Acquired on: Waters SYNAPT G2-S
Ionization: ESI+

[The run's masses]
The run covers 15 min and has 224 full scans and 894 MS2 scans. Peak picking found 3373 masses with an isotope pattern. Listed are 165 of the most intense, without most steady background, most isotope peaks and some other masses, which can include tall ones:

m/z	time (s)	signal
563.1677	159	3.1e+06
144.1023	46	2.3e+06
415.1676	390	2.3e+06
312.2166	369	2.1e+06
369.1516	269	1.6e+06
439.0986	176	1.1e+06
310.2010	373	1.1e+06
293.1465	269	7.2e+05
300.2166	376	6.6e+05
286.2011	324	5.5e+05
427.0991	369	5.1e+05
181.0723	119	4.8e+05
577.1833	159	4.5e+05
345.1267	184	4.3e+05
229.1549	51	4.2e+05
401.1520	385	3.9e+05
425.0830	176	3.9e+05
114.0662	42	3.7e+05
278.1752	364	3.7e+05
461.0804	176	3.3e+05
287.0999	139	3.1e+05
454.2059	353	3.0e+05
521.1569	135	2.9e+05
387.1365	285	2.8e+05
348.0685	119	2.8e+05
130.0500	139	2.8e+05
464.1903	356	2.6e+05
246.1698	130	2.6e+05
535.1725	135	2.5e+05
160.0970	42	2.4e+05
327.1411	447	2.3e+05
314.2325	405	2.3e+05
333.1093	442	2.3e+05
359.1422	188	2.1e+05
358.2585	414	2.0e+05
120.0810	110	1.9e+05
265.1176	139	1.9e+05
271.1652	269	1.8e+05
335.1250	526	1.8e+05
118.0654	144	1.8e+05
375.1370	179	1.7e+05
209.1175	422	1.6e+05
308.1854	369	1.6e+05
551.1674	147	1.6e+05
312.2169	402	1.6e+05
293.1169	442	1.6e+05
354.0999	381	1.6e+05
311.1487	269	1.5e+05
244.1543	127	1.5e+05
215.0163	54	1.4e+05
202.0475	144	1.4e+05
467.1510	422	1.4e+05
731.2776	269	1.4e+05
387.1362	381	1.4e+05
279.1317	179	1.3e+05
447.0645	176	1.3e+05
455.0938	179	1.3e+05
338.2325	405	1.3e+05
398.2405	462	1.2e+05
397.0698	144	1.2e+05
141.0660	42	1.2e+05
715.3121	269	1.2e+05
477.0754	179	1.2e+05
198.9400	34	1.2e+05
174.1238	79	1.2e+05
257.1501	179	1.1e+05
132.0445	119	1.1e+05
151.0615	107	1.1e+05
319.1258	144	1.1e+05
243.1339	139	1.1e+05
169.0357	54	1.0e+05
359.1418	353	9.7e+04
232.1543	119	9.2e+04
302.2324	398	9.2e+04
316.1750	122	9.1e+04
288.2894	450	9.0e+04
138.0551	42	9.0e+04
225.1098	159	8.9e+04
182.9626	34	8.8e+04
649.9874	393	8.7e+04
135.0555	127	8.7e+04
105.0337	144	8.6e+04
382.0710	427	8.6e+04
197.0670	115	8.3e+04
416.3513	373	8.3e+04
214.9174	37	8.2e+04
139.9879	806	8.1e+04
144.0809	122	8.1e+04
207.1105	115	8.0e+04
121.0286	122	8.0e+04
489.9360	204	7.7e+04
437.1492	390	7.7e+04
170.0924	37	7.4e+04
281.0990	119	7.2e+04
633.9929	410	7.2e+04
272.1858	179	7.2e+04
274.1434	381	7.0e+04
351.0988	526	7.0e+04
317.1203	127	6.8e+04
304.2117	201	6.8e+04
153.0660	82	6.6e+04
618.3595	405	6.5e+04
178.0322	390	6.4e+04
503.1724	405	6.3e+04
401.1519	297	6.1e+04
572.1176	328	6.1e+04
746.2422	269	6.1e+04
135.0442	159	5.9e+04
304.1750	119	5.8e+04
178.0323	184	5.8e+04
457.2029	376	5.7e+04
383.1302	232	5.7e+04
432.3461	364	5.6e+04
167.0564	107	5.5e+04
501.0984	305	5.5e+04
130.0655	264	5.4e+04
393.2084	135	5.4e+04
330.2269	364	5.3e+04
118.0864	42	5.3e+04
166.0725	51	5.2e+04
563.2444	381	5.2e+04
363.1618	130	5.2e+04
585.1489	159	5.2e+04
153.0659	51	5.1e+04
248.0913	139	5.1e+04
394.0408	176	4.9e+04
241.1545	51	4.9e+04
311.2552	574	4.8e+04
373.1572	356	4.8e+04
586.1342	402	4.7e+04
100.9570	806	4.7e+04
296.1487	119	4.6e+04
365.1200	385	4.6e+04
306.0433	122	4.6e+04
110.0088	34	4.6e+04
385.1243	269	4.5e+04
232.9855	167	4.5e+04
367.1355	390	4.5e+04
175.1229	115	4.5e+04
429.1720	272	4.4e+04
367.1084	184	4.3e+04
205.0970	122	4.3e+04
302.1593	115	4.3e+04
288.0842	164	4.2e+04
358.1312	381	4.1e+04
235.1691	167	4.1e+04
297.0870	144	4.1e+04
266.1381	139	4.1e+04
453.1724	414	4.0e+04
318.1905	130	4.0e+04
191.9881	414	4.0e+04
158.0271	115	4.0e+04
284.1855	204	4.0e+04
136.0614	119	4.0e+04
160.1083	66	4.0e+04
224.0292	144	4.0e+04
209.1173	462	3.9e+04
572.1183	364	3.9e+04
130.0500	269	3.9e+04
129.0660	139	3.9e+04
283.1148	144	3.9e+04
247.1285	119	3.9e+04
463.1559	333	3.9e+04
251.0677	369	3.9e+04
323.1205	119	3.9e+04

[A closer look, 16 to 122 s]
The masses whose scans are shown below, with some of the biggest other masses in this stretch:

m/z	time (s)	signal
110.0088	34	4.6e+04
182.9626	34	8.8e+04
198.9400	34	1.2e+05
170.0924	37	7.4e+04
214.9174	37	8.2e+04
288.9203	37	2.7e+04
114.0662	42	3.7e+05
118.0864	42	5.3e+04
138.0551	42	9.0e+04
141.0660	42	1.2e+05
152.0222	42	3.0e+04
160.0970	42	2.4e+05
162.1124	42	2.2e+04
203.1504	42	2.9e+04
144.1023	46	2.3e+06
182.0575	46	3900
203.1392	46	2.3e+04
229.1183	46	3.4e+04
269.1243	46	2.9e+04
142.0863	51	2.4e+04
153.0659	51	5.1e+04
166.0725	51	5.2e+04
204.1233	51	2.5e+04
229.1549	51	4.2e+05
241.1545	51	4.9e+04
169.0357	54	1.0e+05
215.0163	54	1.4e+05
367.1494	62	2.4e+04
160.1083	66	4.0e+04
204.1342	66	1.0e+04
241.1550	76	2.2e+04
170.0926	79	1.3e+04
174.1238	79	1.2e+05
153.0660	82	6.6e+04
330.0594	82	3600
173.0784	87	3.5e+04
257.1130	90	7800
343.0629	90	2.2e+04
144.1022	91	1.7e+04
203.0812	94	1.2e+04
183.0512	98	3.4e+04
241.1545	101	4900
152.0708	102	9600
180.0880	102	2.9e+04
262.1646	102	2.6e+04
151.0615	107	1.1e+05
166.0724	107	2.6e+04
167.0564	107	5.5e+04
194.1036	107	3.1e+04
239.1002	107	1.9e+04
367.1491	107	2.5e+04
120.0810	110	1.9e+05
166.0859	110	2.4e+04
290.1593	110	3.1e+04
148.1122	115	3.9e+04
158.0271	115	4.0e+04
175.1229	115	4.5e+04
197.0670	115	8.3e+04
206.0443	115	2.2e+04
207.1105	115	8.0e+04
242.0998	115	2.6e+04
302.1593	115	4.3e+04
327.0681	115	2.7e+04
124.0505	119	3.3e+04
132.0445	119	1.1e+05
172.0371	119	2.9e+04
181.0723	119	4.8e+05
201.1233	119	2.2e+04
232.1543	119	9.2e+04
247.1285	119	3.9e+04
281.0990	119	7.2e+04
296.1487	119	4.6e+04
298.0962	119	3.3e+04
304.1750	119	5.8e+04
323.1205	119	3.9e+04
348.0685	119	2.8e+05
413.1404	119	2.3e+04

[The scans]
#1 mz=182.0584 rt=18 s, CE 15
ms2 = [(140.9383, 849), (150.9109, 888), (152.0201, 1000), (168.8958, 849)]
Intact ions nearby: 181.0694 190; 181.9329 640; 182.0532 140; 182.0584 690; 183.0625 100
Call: Ion formula probably C7H13KNO2+. This ion alone may not settle the call. Much of the strong signal is not assigned to this ion. The spectrum may be mixed.

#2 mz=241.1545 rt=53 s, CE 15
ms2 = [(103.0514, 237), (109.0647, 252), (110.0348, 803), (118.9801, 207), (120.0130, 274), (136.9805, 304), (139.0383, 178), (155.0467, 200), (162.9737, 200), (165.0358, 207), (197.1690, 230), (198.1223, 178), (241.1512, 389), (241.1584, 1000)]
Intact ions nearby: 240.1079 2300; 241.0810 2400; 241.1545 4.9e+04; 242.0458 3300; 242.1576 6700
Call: Ion formula probably C12H21N2O3+. This scan alone may not settle the call. Much of the strong signal is not assigned to this ion.

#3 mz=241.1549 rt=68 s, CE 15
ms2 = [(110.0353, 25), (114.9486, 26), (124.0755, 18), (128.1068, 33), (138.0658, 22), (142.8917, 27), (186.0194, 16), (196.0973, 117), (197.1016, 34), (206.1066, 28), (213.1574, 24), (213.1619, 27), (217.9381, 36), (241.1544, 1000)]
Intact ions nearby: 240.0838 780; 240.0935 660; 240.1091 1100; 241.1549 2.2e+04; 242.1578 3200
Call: Ion formula probably C12H21N2O3+. This scan alone may not settle the call.

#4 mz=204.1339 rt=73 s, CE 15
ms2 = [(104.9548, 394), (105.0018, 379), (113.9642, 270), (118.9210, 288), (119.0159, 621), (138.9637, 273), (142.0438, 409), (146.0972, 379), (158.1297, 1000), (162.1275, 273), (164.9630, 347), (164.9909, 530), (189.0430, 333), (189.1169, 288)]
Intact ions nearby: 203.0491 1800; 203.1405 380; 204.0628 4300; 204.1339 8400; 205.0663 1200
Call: Losses from the precursor: CH2O2 to 158.1297.

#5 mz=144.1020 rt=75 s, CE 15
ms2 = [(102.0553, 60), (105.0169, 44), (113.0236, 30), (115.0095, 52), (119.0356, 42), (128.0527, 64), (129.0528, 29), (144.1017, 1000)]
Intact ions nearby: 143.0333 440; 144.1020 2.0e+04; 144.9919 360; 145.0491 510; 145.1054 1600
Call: Ion formula probably C7H14NO2+.

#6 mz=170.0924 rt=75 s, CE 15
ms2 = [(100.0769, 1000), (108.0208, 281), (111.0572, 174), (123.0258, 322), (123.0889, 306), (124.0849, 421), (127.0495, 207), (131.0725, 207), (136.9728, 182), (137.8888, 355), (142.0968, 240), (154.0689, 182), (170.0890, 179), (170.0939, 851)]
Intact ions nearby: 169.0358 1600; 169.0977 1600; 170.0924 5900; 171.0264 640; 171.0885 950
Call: Ion formula C7H12N3O2+; adduct and structure open. This scan alone may not settle the call.

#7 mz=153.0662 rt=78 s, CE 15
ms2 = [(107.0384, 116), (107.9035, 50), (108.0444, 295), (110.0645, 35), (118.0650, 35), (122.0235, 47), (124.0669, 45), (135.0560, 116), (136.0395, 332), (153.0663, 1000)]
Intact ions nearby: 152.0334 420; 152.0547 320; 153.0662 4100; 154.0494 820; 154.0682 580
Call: [M+H]+ of C7H8N2O2, probably N1-Methyl-2-pyridone-5-carboxamide, Cn1cc(C(N)=O)ccc1=O. Class: Pyridines and derivatives.
Possible structures for C7H8N2O2 [M+H]+ (probability): N1-Methyl-2-pyridone-5-carboxamide, Cn1cc(C(N)=O)ccc1=O (0.73); N1-Methyl-4-pyridone-3-carboxamide, Cn1ccc(=O)c(C(N)=O)c1 (0.07); none of these (0.20)
Peak assignments: 153.0663: C7H9N2O2+ precursor; 136.0395: C7H6NO2+ (NH3 lost); 135.0560: C7H7N2O+ (H2O lost); 122.0235: C6H4NO2+ (CH5N lost); 108.0444: C6H6NO+ (CH3NO lost)

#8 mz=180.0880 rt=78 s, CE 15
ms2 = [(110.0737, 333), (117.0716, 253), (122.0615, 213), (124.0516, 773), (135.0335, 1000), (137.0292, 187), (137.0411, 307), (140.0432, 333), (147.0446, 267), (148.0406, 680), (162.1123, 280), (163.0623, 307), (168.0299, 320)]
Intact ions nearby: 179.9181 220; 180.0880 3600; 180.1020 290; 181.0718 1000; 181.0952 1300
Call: Ion formula probably C7H10N5O+. This scan alone may not settle the call. Much of the strong signal is not assigned to this ion.

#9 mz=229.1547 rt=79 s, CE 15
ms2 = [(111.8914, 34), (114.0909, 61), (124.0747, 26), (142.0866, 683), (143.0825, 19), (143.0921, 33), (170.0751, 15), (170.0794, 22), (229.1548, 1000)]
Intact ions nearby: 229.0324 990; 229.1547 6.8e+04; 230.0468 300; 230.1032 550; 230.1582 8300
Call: Tentatively Tmap, CC(C(=O)N1CCCC1C(=O)[O-])[N+](C)(C)C (C11H21N2O3, [M]+).
Possible structures (probability): Tmap, CC(C(=O)N1CCCC1C(=O)[O-])[N+](C)(C)C as [M]+ (0.64); C[N+](C)(C)CCC(=O)N1CCCC1C(=O)O as [M]+ (in silico) (0.03); none of these (0.33)
Peak assignments: 229.1548: C11H21N2O3+ precursor; 142.0866: C7H12NO2+ (C4H9NO lost); 114.0909: C6H12NO+

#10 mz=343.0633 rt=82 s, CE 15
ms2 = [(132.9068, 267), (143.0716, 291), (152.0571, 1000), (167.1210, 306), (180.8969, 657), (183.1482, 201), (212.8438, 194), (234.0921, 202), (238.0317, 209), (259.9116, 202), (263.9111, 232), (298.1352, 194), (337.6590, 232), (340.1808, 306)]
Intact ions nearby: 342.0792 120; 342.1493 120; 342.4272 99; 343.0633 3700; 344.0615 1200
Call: No annotation.

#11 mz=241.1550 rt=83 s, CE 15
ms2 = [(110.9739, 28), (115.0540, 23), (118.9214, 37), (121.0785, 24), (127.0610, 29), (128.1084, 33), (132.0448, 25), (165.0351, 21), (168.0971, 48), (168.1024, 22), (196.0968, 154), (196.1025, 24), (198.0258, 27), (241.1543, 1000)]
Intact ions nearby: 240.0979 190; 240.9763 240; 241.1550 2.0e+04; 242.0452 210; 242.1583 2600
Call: Ion formula probably C12H21N2O3+. This scan alone may not settle the call.

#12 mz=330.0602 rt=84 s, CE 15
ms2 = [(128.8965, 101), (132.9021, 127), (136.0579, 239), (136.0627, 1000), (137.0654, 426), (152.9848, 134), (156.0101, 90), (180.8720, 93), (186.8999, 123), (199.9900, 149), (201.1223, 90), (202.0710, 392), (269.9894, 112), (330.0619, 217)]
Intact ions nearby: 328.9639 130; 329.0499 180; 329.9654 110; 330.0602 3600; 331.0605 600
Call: Ion formula probably C10H13N5O6P+.
Possible structures for C10H12N5O6P [M+H]+ (probability): Nc1ncnc2c1ncn2C1OC(COP(=O)(O)O)C1C=O (0.10); none of these (0.90)
Peak assignments: 330.0619: C10H13N5O6P+ precursor; 269.9894: C8H5N3O6P+ (C2H8N2 lost)

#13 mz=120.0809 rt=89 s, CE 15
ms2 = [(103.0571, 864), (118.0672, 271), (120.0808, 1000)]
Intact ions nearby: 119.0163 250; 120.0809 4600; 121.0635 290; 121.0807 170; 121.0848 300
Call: Ion formula C8H10N+; adduct and structure open. This scan alone may not settle the call.

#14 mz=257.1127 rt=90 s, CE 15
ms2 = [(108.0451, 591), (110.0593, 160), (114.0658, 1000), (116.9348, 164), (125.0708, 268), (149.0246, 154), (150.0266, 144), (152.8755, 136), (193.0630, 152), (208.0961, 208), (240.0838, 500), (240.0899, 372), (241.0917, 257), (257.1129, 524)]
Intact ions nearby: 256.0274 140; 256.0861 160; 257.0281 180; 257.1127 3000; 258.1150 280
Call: Ion formula probably C11H17N2O5+.

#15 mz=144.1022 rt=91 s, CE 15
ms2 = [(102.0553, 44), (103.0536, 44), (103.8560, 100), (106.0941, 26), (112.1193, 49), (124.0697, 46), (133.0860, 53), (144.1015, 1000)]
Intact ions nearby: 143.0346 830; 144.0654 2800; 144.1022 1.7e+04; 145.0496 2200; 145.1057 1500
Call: Ion formula C7H14NO2+; adduct and structure open. This scan alone may not settle the call.

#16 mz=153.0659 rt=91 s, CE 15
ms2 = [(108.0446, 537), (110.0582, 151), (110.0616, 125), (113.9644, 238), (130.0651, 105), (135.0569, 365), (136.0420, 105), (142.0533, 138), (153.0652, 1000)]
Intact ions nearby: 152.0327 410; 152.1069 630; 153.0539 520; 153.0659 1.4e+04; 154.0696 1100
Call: Ion formula C7H9N2O2+; adduct and structure open. This scan alone may not settle the call.

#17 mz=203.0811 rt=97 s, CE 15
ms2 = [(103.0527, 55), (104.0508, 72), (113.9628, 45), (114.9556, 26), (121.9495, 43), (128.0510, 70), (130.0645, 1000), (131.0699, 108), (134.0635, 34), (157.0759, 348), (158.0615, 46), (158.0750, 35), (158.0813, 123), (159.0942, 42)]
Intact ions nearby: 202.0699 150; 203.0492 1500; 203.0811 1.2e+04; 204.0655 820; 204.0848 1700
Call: C11H11N2O2+; most likely C11H10N2O2 as [M+H]+. No structure assigned. This scan alone may not settle the call.
Peak assignments: 158.0615: C10H8NO+ (CH3NO lost); 157.0759: C10H9N2+ (CH2O2 lost); 130.0645: C9H8N+ (C2H3NO2 lost); 128.0510: C9H6N+ (C2H5NO2 lost); 104.0508: C7H6N+ (C4H5NO2 lost)

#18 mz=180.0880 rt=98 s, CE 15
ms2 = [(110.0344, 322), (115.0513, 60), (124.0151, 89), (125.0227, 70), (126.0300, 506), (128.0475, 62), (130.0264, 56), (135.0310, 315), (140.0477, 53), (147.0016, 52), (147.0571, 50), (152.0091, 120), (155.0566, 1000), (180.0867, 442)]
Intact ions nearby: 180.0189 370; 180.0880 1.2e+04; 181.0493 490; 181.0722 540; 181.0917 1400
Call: Ion formula C7H10N5O+; adduct and structure open. This scan alone may not settle the call. Much of the strong signal is not assigned to this ion.

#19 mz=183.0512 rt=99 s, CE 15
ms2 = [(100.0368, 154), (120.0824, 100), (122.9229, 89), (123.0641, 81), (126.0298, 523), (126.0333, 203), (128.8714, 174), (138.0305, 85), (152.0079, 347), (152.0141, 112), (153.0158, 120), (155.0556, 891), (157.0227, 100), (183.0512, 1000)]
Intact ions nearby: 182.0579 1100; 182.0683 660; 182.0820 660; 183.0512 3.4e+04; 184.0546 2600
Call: Tentatively 1-methyluric acid, Cn1c(=O)[nH]c2[nH]c(=O)[nH]c2c1=O (C6H6N4O3, [M+H]+). Class: Imidazopyrimidines.
Possible structures for C6H6N4O3 [M+H]+ (probability): 1-methyluric acid, Cn1c(=O)[nH]c2[nH]c(=O)[nH]c2c1=O (0.60); 2-methoxy-7,9-dihydro-1H-purine-6,8-dione, COc1nc2[nH]c(=O)[nH]c2c(=O)[nH]1 (0.08); CN1C(=O)NC2NC(=O)N=C2C1=O (0.06); none of these (0.26)
Peak assignments: 183.0512: C6H7N4O3+ precursor; 155.0556: C5H7N4O2+ (CO lost); 138.0305: C5H4N3O2+ (CH3NO lost); 126.0298: C4H4N3O2+ (C2H3NO lost)

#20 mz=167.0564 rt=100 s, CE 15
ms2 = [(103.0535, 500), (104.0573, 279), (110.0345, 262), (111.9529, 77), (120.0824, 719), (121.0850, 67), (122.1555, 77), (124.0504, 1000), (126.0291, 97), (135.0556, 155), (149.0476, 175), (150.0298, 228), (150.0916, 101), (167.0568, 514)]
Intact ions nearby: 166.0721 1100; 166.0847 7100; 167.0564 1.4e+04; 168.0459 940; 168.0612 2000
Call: C6H7N4O2+; most likely C6H6N4O2 as [M+H]+. No structure assigned.

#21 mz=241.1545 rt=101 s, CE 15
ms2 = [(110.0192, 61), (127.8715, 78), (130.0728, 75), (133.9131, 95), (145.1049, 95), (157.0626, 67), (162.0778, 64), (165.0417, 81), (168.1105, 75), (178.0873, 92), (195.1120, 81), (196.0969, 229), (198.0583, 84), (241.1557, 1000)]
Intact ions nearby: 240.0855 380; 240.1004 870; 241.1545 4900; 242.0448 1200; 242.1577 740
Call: Losses from the precursor: C2H7N to 196.0969, C2H6O to 195.1120.

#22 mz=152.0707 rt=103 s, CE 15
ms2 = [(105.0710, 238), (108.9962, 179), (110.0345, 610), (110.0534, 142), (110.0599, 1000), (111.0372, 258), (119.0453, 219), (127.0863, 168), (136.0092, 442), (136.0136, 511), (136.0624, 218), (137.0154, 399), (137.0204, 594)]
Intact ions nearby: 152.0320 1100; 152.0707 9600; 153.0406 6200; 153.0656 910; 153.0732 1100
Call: Ion formula C8H10NO2+; adduct and structure open. Much of the strong signal is not assigned to this ion.

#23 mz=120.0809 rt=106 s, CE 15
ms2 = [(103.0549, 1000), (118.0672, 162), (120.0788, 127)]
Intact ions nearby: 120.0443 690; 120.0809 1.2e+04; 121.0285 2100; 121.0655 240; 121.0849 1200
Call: Ion formula C8H10N+; adduct and structure open. This scan alone may not settle the call.
Peak assignments: 103.0549: C8H7+ (NH3 lost)

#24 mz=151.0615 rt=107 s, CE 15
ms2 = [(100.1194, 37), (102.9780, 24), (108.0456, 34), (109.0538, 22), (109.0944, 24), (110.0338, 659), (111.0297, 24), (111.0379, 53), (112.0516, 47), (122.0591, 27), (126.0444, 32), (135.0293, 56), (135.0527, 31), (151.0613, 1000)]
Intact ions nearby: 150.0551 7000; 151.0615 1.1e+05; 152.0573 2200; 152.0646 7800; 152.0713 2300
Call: Ion formula C6H7N4O+; adduct and structure open. Class: Imidazopyrimidines. This scan alone may not settle the call.
Peak assignments: 151.0613: C6H7N4O+ precursor; 135.0293: C5H3N4O+ (CH4 lost); 112.0516: C4H6N3O+ (C2HN lost); 110.0338: C4H4N3O+ (C2H3N lost)

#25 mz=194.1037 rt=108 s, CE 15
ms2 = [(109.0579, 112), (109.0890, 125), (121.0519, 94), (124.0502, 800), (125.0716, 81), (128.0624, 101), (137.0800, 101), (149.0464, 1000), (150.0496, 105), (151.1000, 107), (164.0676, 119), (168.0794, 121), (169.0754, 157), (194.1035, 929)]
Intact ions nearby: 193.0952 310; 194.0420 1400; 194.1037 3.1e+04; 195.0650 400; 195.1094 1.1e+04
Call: Losses from the precursor: C2H7N to 149.0464.

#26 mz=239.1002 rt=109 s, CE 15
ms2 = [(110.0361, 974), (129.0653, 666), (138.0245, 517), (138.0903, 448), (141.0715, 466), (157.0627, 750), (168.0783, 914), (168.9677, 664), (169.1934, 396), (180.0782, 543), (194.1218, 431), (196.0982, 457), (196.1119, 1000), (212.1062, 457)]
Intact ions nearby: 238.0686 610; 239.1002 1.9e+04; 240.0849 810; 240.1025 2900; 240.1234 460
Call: Unknown.

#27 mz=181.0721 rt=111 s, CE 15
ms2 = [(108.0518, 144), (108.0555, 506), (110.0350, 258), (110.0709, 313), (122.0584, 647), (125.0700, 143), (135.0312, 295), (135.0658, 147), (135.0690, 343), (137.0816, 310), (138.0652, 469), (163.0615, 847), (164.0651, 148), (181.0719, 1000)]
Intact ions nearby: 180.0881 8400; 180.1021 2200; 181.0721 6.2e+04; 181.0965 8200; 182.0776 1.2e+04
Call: Tentatively Theobromine, Cn1cnc2c1c(=O)[nH]c(=O)n2C (C7H8N4O2, [M+H]+).
Possible structures for C7H8N4O2 [M+H]+ (probability): Theobromine, Cn1cnc2c1c(=O)[nH]c(=O)n2C (0.61); none of these (0.39)
Peak assignments: 181.0719: C7H9N4O2+ precursor; 163.0615: C7H7N4O+ (H2O lost); 138.0652: C6H8N3O+ (HNCO lost); 137.0816: C6H9N4+ (CO2 lost); 135.0658: C6H7N4+ (CH2O2 lost); 135.0312: C5H3N4O+ (C2H6O lost); 125.0700: C6H9N2O+ (CN2O lost); 110.0709: C5H8N3+ (C2HNO2 lost); 110.0350: C4H4N3O+ (C3H5NO lost); 108.0555: C5H6N3+ (C2H3NO2 lost)

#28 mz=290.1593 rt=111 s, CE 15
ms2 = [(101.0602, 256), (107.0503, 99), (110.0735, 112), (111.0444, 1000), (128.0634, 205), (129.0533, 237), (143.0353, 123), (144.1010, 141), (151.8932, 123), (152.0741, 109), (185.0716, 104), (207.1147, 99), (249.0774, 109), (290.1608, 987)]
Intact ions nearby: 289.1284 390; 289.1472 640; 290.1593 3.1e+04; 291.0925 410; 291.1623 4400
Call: Ion formula probably C13H24NO6+. This scan alone may not settle the call.
Peak assignments: 290.1608: C13H24NO6+ precursor; 144.1010: C7H14NO2+; 143.0353: C6H7O4+; 111.0444: C6H7O2+; 107.0503: C7H7O+; 101.0602: C5H9O2+

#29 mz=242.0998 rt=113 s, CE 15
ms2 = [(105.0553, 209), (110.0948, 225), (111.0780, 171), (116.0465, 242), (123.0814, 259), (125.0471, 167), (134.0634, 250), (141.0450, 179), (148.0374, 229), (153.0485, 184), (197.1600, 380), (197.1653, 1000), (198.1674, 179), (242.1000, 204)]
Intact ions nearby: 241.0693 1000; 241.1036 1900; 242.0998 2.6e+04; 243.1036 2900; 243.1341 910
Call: Ion formula C9H17NNaO5+; adduct and structure open. This ion alone may not settle the call. Much of the strong signal is not assigned to this ion.

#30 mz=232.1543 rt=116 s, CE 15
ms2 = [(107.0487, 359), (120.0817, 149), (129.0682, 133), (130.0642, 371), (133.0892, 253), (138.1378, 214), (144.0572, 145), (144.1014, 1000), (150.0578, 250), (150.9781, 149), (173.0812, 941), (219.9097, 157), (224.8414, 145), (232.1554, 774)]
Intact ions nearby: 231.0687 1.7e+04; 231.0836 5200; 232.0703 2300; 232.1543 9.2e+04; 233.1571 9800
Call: Ion formula probably C11H22NO4+.

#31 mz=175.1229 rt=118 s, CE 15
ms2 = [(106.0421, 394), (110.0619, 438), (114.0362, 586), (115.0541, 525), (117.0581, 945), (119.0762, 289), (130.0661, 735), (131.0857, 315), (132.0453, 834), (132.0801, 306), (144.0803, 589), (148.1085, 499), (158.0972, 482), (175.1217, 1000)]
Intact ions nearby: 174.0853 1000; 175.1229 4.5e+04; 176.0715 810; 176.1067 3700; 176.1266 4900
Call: Ion formula probably C11H15N2+. Much of the strong signal is not assigned to this ion.

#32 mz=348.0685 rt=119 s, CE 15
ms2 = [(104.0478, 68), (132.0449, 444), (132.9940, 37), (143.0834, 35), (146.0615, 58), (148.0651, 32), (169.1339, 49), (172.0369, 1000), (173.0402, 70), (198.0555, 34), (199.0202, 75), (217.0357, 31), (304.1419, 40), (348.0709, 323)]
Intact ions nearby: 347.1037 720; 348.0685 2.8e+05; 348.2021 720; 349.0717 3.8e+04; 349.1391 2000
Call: C14H15NNaO8+; most likely C14H15NO8 as [M+Na]+. No structure assigned. Class: Organooxygen compounds.
Possible structures for C14H15NO8 [M+Na]+ (probability): Dihyroxy-1H-indole glucuronide I, O=C(O)C1OC(Oc2cc3[nH]ccc3cc2O)C(O)C(O)C1O (0.05); O=C(O)C1OC(OC2C=NOc3ccccc32)C(O)C(O)C1O (in silico) (0.05); none of these (0.90)
Peak assignments: 348.0709: C14H15NNaO8+ precursor; 199.0202: C6H8NaO6+; 172.0369: C8H7NNaO2+; 146.0615: C9H8NO+; 132.0449: C8H6NO+; 104.0478: C5H7NNa+

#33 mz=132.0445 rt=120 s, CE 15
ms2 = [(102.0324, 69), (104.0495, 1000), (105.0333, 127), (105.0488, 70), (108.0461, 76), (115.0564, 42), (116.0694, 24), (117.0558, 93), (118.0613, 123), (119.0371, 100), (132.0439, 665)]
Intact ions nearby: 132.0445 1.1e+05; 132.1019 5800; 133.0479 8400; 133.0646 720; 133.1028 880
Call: Appears at about the same time as scan 32, whose fragments include this mass, so it may be a piece formed before the scan. Going by this scan only: C8H6NO+; most likely C8H5NO as [M+H]+. No structure assigned. This scan alone may not settle the call.
Peak assignments: 132.0439: C8H6NO+ precursor; 105.0333: C7H5O+ (HCN lost); 104.0495: C7H6N+ (CO lost)

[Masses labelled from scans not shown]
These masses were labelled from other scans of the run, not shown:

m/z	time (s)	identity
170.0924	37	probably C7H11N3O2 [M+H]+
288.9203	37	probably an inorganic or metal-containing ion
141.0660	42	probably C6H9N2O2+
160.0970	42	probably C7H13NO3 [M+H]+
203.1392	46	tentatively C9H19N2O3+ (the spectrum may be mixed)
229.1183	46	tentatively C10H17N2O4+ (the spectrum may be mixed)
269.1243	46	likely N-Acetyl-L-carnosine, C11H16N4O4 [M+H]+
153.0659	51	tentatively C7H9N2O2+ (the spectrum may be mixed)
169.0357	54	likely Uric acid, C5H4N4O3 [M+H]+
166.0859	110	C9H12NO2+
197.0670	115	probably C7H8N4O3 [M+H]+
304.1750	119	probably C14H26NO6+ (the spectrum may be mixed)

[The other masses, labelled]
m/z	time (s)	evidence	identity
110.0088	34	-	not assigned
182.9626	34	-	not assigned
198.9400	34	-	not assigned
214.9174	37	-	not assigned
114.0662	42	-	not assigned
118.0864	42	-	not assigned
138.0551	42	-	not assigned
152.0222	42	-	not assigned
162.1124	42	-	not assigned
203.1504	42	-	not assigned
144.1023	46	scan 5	tentatively C7H14NO2+
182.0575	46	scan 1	tentatively C7H13KNO2+ (the spectrum may be mixed)
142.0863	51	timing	probably an in-source fragment of the molecule that gives 229.1549 (tentatively Tmap)
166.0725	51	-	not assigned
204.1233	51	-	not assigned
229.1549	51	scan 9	tentatively Tmap, C11H21N2O3 [M]+
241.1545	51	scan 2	tentatively C12H21N2O3+ (the spectrum may be mixed)
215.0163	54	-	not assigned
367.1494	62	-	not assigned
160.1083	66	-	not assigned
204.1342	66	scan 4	not assigned
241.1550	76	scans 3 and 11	tentatively C12H21N2O3+
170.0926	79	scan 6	probably C7H12N3O2+
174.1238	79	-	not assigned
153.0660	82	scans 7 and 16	likely N1-Methyl-2-pyridone-5-carboxamide, C7H8N2O2 [M+H]+
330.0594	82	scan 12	tentatively C10H13N5O6P+
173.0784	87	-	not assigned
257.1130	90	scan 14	tentatively C11H17N2O5+
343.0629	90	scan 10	not assigned
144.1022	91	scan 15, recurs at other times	probably C7H14NO2+ (perhaps background, or a peak's tail)
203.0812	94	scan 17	probably C11H10N2O2 [M+H]+
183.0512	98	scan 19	tentatively 1-methyluric acid, C6H6N4O3 [M+H]+
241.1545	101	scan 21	not assigned
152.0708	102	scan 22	probably C8H10NO2+ (the spectrum may be mixed)
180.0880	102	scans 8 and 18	tentatively C7H10N5O+ (the spectrum may be mixed)
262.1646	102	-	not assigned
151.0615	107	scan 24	probably C6H7N4O+
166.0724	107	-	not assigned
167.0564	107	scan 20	probably C6H6N4O2 [M+H]+
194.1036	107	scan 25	not assigned
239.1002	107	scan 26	not assigned
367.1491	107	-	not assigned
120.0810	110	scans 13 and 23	probably C8H10N+
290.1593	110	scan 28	tentatively C13H24NO6+
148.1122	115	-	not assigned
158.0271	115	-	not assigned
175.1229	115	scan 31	tentatively C11H15N2+ (the spectrum may be mixed)
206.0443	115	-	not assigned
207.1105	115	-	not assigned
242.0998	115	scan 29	probably C9H17NNaO5+ (the spectrum may be mixed)
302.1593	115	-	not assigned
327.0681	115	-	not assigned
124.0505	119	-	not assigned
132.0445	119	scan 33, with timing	C8H6NO+, probably an in-source fragment of the molecule that gives 348.0685 (C14H15NO8)
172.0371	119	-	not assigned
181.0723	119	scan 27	tentatively Theobromine, C7H8N4O2 [M+H]+
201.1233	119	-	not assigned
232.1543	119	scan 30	tentatively C11H22NO4+
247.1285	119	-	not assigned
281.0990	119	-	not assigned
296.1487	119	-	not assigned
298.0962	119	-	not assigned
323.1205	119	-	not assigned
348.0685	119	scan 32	probably C14H15NO8 [M+Na]+
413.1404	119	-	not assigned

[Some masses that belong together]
- At 51 s, 2 masses probably come from one molecule, tentatively Tmap (C11H21N2O3): 229.1549 [M]+ and 142.0863 fragment.
- At 119 s, 2 masses probably come from one molecule, C14H15NO8: 348.0685 [M+Na]+ and 132.0445 fragment.